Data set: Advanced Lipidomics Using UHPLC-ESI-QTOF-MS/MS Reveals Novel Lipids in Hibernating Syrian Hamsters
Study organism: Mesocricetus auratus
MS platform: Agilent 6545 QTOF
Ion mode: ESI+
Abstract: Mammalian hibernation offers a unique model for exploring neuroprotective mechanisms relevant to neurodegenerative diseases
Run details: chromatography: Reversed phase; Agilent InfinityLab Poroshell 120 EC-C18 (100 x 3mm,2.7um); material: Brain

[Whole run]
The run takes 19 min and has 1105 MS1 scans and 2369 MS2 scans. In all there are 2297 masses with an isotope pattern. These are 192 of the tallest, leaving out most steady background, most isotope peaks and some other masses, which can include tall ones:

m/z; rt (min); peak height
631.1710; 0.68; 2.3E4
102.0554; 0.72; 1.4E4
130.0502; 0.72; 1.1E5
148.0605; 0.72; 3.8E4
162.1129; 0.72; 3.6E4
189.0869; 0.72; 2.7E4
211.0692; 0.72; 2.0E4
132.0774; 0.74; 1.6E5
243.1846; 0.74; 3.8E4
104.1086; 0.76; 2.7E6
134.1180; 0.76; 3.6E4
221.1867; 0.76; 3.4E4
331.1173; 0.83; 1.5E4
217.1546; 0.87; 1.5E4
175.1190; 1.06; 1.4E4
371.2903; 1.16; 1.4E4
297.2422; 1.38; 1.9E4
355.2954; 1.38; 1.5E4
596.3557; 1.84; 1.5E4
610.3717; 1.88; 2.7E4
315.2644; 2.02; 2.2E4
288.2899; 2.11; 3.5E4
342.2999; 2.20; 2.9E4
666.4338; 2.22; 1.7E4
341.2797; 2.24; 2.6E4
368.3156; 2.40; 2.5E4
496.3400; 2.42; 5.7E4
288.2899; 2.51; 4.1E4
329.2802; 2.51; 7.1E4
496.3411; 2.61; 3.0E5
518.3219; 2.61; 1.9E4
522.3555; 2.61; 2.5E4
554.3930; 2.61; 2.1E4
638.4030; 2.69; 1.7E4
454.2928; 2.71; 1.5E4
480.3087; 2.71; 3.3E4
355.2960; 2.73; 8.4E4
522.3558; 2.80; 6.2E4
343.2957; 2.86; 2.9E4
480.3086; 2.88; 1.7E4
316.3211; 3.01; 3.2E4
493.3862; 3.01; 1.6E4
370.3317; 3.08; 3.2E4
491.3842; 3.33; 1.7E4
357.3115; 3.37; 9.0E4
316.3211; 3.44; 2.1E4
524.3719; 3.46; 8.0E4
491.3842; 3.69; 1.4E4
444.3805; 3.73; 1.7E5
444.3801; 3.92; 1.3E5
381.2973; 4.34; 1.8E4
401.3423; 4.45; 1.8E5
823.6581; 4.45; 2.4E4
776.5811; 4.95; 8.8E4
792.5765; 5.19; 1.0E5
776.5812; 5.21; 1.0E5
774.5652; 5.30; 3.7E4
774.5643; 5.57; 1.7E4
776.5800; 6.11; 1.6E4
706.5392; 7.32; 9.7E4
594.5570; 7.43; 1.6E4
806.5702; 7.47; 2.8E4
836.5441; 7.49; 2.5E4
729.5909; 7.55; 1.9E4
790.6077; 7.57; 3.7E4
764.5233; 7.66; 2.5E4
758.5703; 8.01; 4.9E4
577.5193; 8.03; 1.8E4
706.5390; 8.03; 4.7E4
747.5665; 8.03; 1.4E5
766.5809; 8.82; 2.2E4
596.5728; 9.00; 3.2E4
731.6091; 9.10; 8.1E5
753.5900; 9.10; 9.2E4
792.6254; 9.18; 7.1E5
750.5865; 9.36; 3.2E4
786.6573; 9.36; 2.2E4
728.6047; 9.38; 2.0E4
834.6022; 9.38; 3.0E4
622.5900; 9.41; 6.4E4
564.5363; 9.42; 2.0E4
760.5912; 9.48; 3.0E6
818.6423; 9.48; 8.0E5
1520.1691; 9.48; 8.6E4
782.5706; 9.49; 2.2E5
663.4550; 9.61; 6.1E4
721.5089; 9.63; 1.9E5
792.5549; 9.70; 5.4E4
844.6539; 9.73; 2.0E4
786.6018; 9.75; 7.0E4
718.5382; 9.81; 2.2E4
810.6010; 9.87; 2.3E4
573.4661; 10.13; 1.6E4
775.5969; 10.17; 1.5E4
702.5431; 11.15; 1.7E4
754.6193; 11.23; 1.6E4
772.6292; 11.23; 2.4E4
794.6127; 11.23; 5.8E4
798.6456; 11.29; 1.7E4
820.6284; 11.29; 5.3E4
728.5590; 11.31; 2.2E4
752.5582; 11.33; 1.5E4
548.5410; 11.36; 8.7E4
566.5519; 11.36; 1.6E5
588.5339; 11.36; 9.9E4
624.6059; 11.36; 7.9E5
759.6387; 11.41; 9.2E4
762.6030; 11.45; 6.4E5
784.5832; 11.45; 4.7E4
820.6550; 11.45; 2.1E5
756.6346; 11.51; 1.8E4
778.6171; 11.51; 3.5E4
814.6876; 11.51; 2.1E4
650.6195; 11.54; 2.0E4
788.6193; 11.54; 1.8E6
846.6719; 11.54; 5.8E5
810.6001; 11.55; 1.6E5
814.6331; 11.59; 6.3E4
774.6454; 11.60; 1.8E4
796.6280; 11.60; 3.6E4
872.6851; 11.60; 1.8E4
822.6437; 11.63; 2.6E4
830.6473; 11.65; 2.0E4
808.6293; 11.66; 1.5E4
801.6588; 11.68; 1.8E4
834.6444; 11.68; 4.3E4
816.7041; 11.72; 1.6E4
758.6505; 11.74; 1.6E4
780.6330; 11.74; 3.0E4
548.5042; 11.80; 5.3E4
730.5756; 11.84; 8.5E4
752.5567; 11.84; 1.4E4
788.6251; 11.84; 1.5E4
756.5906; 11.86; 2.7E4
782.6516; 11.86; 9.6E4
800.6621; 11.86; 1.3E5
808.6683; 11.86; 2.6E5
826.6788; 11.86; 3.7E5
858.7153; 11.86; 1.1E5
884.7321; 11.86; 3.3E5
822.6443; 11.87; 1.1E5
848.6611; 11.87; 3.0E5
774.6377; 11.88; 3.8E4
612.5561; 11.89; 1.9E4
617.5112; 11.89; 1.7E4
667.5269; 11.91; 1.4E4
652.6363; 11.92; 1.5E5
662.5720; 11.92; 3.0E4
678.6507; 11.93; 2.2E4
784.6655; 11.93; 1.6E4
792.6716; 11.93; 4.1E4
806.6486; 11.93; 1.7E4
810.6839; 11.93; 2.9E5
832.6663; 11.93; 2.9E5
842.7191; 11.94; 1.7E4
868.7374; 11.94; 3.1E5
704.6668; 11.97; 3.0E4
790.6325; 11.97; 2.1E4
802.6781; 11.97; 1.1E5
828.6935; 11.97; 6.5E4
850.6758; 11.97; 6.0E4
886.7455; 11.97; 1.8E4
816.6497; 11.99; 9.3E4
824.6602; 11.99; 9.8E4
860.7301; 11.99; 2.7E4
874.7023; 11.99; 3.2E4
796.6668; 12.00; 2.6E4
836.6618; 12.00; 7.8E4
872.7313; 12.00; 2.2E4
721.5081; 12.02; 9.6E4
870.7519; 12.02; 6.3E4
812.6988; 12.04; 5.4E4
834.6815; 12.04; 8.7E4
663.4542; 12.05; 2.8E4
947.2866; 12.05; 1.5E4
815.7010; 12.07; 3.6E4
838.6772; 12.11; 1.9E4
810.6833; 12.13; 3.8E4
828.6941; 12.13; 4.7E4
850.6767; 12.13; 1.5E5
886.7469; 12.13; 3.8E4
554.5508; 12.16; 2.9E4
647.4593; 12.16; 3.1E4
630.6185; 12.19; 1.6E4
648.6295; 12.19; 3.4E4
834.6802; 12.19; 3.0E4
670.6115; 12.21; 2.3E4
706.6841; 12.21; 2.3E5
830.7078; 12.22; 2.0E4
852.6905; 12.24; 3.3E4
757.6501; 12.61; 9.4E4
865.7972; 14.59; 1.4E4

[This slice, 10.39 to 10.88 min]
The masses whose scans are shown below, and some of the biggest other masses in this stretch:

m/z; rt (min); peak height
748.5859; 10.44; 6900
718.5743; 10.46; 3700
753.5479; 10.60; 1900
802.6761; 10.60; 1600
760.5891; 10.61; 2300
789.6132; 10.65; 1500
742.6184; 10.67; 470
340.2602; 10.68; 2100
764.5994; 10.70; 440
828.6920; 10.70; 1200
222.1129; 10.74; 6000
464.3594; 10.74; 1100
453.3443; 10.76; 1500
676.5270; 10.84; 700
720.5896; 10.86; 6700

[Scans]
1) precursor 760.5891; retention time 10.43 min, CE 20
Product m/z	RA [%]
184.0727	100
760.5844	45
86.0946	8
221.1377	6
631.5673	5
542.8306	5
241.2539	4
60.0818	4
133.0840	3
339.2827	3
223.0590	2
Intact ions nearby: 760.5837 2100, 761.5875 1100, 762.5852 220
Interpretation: Fragments are those of a phosphatidylcholine. Mass fits PC 34:1, C42H82NO8P, as [M+H]+.
Annotated peaks: 184.0727 C5H15NO4P+ | 631.5673 C41H75O4+ | 760.5844 precursor

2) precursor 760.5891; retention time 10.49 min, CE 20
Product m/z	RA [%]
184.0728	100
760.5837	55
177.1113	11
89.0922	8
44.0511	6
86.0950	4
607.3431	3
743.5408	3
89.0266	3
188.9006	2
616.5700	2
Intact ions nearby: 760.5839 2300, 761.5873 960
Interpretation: Level 3: PC 34:1 | C42H82NO8P | [M+H]+.
Annotated peaks: 184.0728 C5H15NO4P+ | 760.5837 precursor

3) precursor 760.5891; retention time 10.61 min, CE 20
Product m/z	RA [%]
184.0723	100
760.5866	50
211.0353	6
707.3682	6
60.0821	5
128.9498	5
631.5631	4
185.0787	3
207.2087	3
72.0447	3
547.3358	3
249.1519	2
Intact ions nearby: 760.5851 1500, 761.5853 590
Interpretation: Fragments are those of a phosphatidylcholine. Mass fits PC 34:1, C42H82NO8P, as [M+H]+.
Annotated peaks: 184.0723 C5H15NO4P+ | 631.5631 C41H75O4+ | 760.5866 precursor

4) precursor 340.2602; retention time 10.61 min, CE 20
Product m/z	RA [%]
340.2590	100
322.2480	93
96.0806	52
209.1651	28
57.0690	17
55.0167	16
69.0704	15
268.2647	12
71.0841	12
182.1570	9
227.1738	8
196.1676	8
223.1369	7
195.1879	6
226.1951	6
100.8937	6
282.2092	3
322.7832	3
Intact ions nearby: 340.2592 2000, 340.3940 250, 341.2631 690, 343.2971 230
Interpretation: Tentative composition C18H34N3O3+. Estimated probability 0.74.
Annotated peaks: 57.0690 C4H9+ | 69.0704 C5H9+ | 96.0806 C6H10N+ | 209.1651 C12H21N2O+ | 322.2480 C18H32N3O2+ (loss of H2O) | 340.2590 precursor

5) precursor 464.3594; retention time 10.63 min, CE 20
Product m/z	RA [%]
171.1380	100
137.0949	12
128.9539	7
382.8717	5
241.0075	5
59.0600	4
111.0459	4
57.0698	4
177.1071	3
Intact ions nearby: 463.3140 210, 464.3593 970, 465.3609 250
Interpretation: [M+NH4]+ of C24H46O7; a weak lead is Tetraethylene glycol di(2-ethylhexanoate), CCCCC(CC)C(=O)OCCOCCOCCOCCOC(=O)C(CC)CCCC or something close to it. This spectrum alone may not be enough to confirm it. Estimated probability 0.54.
Possible structures for C24H46O7 [M+NH4]+ (probability): Tetraethylene glycol di(2-ethylhexanoate), CCCCC(CC)C(=O)OCCOCCOCCOCCOC(=O)C(CC)CCCC: 0.48 | 2-[2-[2-(2-octanoyloxyethoxy)ethoxy]ethoxy]ethyl octanoate, CCCCCCCC(=O)OCCOCCOCCOCCOC(=O)CCCCCCC: 0.03 | other: 0.49
Annotated peaks: 171.1380 C10H19O2+

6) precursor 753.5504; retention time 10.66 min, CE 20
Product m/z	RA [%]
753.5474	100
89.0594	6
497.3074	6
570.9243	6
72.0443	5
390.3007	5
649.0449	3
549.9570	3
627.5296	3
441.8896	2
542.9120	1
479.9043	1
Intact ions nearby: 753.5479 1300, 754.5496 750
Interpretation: By mass alone: 89.0594 C4H9O2+, 72.0443 C3H6NO+. No formula scored well. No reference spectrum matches.

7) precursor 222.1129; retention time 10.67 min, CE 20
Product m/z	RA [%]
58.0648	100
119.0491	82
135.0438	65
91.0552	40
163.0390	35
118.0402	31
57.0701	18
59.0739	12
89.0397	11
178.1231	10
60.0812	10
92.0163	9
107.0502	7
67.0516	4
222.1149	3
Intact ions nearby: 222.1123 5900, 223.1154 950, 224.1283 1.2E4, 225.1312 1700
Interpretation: Composition C12H16NO3+; not identified further. Estimated probability 1.00.
Annotated peaks: 57.0701 C4H9+ | 58.0648 C3H8N+ | 60.0812 C3H10N+ | 118.0402 C8H6O+• | 119.0491 C8H7O+ | 135.0438 C8H7O2+ (loss of C4H9NO) | 163.0390 C9H7O3+ (loss of C3H9N) | 178.1231 C11H16NO+ (loss of CO2) | 222.1149 precursor

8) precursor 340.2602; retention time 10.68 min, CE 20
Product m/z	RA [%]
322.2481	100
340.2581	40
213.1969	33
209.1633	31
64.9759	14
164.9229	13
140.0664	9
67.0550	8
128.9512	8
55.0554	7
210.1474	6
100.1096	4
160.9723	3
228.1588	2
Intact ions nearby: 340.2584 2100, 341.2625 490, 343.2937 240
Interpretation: Tentative composition C18H34N3O3+. A better scan would help confirm this. Estimated probability 0.73.
Annotated peaks: 67.0550 C5H7+ | 213.1969 C12H25N2O+ | 322.2481 C18H32N3O2+ (loss of H2O) | 340.2581 precursor

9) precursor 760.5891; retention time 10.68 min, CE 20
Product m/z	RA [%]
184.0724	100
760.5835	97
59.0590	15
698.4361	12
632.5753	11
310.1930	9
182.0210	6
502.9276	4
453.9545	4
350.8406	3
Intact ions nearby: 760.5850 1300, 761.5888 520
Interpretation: PC 34:1, C42H82NO8P, [M+H]+; phosphatidylcholine by its class-specific fragments.
Annotated peaks: 182.0210 C4H9NO5P+ | 184.0724 C5H15NO4P+ | 632.5753 C37H79NO4P+ | 760.5835 precursor

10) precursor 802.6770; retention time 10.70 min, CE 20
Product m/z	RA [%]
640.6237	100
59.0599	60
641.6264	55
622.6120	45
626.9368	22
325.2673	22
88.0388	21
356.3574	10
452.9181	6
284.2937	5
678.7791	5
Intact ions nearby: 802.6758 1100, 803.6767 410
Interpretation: Losses from the precursor: C6H12O6 to 622.6120. By mass alone: 88.0388 C3H6NO2+, 59.0599 C2H7N2+. No formula scored well. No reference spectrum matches.

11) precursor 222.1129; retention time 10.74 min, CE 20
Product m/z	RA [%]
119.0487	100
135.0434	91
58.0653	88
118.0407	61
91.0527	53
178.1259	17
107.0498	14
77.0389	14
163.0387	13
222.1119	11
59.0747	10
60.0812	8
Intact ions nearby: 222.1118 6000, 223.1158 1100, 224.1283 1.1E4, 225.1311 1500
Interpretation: Composition C12H16NO3+; not identified further. Estimated probability 1.00.
Annotated peaks: 58.0653 C3H8N+ | 60.0812 C3H10N+ | 77.0389 C6H5+ | 107.0498 C7H7O+ | 118.0407 C8H6O+• | 119.0487 C8H7O+ | 135.0434 C8H7O2+ (loss of C4H9NO) | 163.0387 C9H7O3+ (loss of C3H9N) | 222.1119 precursor

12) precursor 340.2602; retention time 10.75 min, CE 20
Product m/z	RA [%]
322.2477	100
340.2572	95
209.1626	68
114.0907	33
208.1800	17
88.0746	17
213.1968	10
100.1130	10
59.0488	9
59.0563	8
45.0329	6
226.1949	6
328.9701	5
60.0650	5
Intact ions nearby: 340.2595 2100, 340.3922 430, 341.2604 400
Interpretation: C18H34N3O3+; most likely C18H33N3O3 as [M+H]+. No structure assigned. Estimated probability 0.80.
Possible structures for C18H33N3O3 [M+H]+ (probability): O=C1CCCCCNC(=O)CCCCCNC(=O)CCCCCN1: 0.20 | O=C1CCCCCNC(=O)CCCCC(=O)NCCCCCCN1 (in silico): 0.15 | other: 0.65
Annotated peaks: 45.0329 C2H5O+ | 59.0488 C3H7O+ | 100.1130 C6H14N+ | 114.0907 C6H12NO+ | 208.1800 C12H22N3+ | 213.1968 C12H25N2O+ | 322.2477 C18H32N3O2+ (loss of H2O) | 340.2572 precursor

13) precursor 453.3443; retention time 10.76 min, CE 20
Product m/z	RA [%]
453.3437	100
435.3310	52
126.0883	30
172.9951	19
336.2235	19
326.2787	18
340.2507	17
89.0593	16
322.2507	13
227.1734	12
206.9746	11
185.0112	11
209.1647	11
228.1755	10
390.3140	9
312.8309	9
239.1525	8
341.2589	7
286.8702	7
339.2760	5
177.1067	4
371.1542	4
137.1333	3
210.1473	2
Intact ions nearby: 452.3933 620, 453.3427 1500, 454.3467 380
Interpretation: Losses from the precursor: H2O to 435.3310. By mass alone: 89.0593 C4H9O2+. No formula scored well. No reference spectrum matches.

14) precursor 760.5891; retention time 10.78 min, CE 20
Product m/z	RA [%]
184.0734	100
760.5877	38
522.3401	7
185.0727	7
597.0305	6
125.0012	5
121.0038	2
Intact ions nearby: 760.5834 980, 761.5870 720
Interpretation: phosphatidylcholine; PC 34:1; C42H82NO8P; [M+H]+. Sum composition; the individual chains are not resolved.
Annotated peaks: 184.0734 C5H15NO4P+ | 760.5877 precursor

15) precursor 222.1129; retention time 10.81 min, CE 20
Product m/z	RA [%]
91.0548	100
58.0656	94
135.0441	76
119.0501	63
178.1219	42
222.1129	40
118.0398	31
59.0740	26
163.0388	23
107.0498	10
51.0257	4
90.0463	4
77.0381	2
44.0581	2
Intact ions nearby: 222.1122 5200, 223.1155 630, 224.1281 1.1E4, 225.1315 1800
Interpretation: Composition C12H16NO3+; not identified further. Estimated probability 1.00.
Annotated peaks: 58.0656 C3H8N+ | 91.0548 C7H7+ | 107.0498 C7H7O+ | 135.0441 C8H7O2+ (loss of C4H9NO) | 163.0388 C9H7O3+ (loss of C3H9N) | 178.1219 C11H16NO+ (loss of CO2) | 222.1129 precursor

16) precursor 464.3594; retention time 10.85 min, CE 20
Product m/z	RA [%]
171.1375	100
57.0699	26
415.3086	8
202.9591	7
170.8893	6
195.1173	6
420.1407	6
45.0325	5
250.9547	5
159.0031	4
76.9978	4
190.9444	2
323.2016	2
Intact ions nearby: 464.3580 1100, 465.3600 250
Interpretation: Tentative composition C24H50NO7+. This spectrum alone may not be enough to confirm it. Estimated probability 0.79.
Possible structures for C24H46O7 [M+NH4]+ (probability): Tetraethylene glycol di(2-ethylhexanoate), CCCCC(CC)C(=O)OCCOCCOCCOCCOC(=O)C(CC)CCCC: 0.48 | 2-[2-[2-(2-octanoyloxyethoxy)ethoxy]ethoxy]ethyl octanoate, CCCCCCCC(=O)OCCOCCOCCOCCOC(=O)CCCCCCC: 0.03 | other: 0.49
Annotated peaks: 45.0325 C2H5O+ | 57.0699 C4H9+ | 171.1375 C10H19O2+ | 195.1173 C15H15+

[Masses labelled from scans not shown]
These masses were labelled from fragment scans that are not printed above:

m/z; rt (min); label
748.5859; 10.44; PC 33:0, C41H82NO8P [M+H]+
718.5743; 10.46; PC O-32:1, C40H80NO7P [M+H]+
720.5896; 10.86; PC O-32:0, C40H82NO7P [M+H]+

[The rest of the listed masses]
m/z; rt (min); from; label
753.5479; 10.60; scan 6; not assigned
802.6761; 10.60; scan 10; not assigned
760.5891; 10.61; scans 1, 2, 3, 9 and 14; PC 34:1, C42H82NO8P [M+H]+
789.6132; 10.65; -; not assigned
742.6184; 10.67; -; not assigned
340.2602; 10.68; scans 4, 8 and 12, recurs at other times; probably C18H33N3O3 [M+H]+ (perhaps background, or a peak's tail)
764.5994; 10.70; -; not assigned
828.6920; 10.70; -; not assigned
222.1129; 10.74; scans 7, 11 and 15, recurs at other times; C12H16NO3+ (perhaps background, or a peak's tail)
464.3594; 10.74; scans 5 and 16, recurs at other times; tentatively Tetraethylene glycol di(2-ethylhexanoate) or an isomer, C24H46O7 [M+NH4]+, usually a lab contaminant (perhaps background, or a peak's tail)
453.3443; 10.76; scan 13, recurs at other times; not assigned (perhaps background, or a peak's tail)
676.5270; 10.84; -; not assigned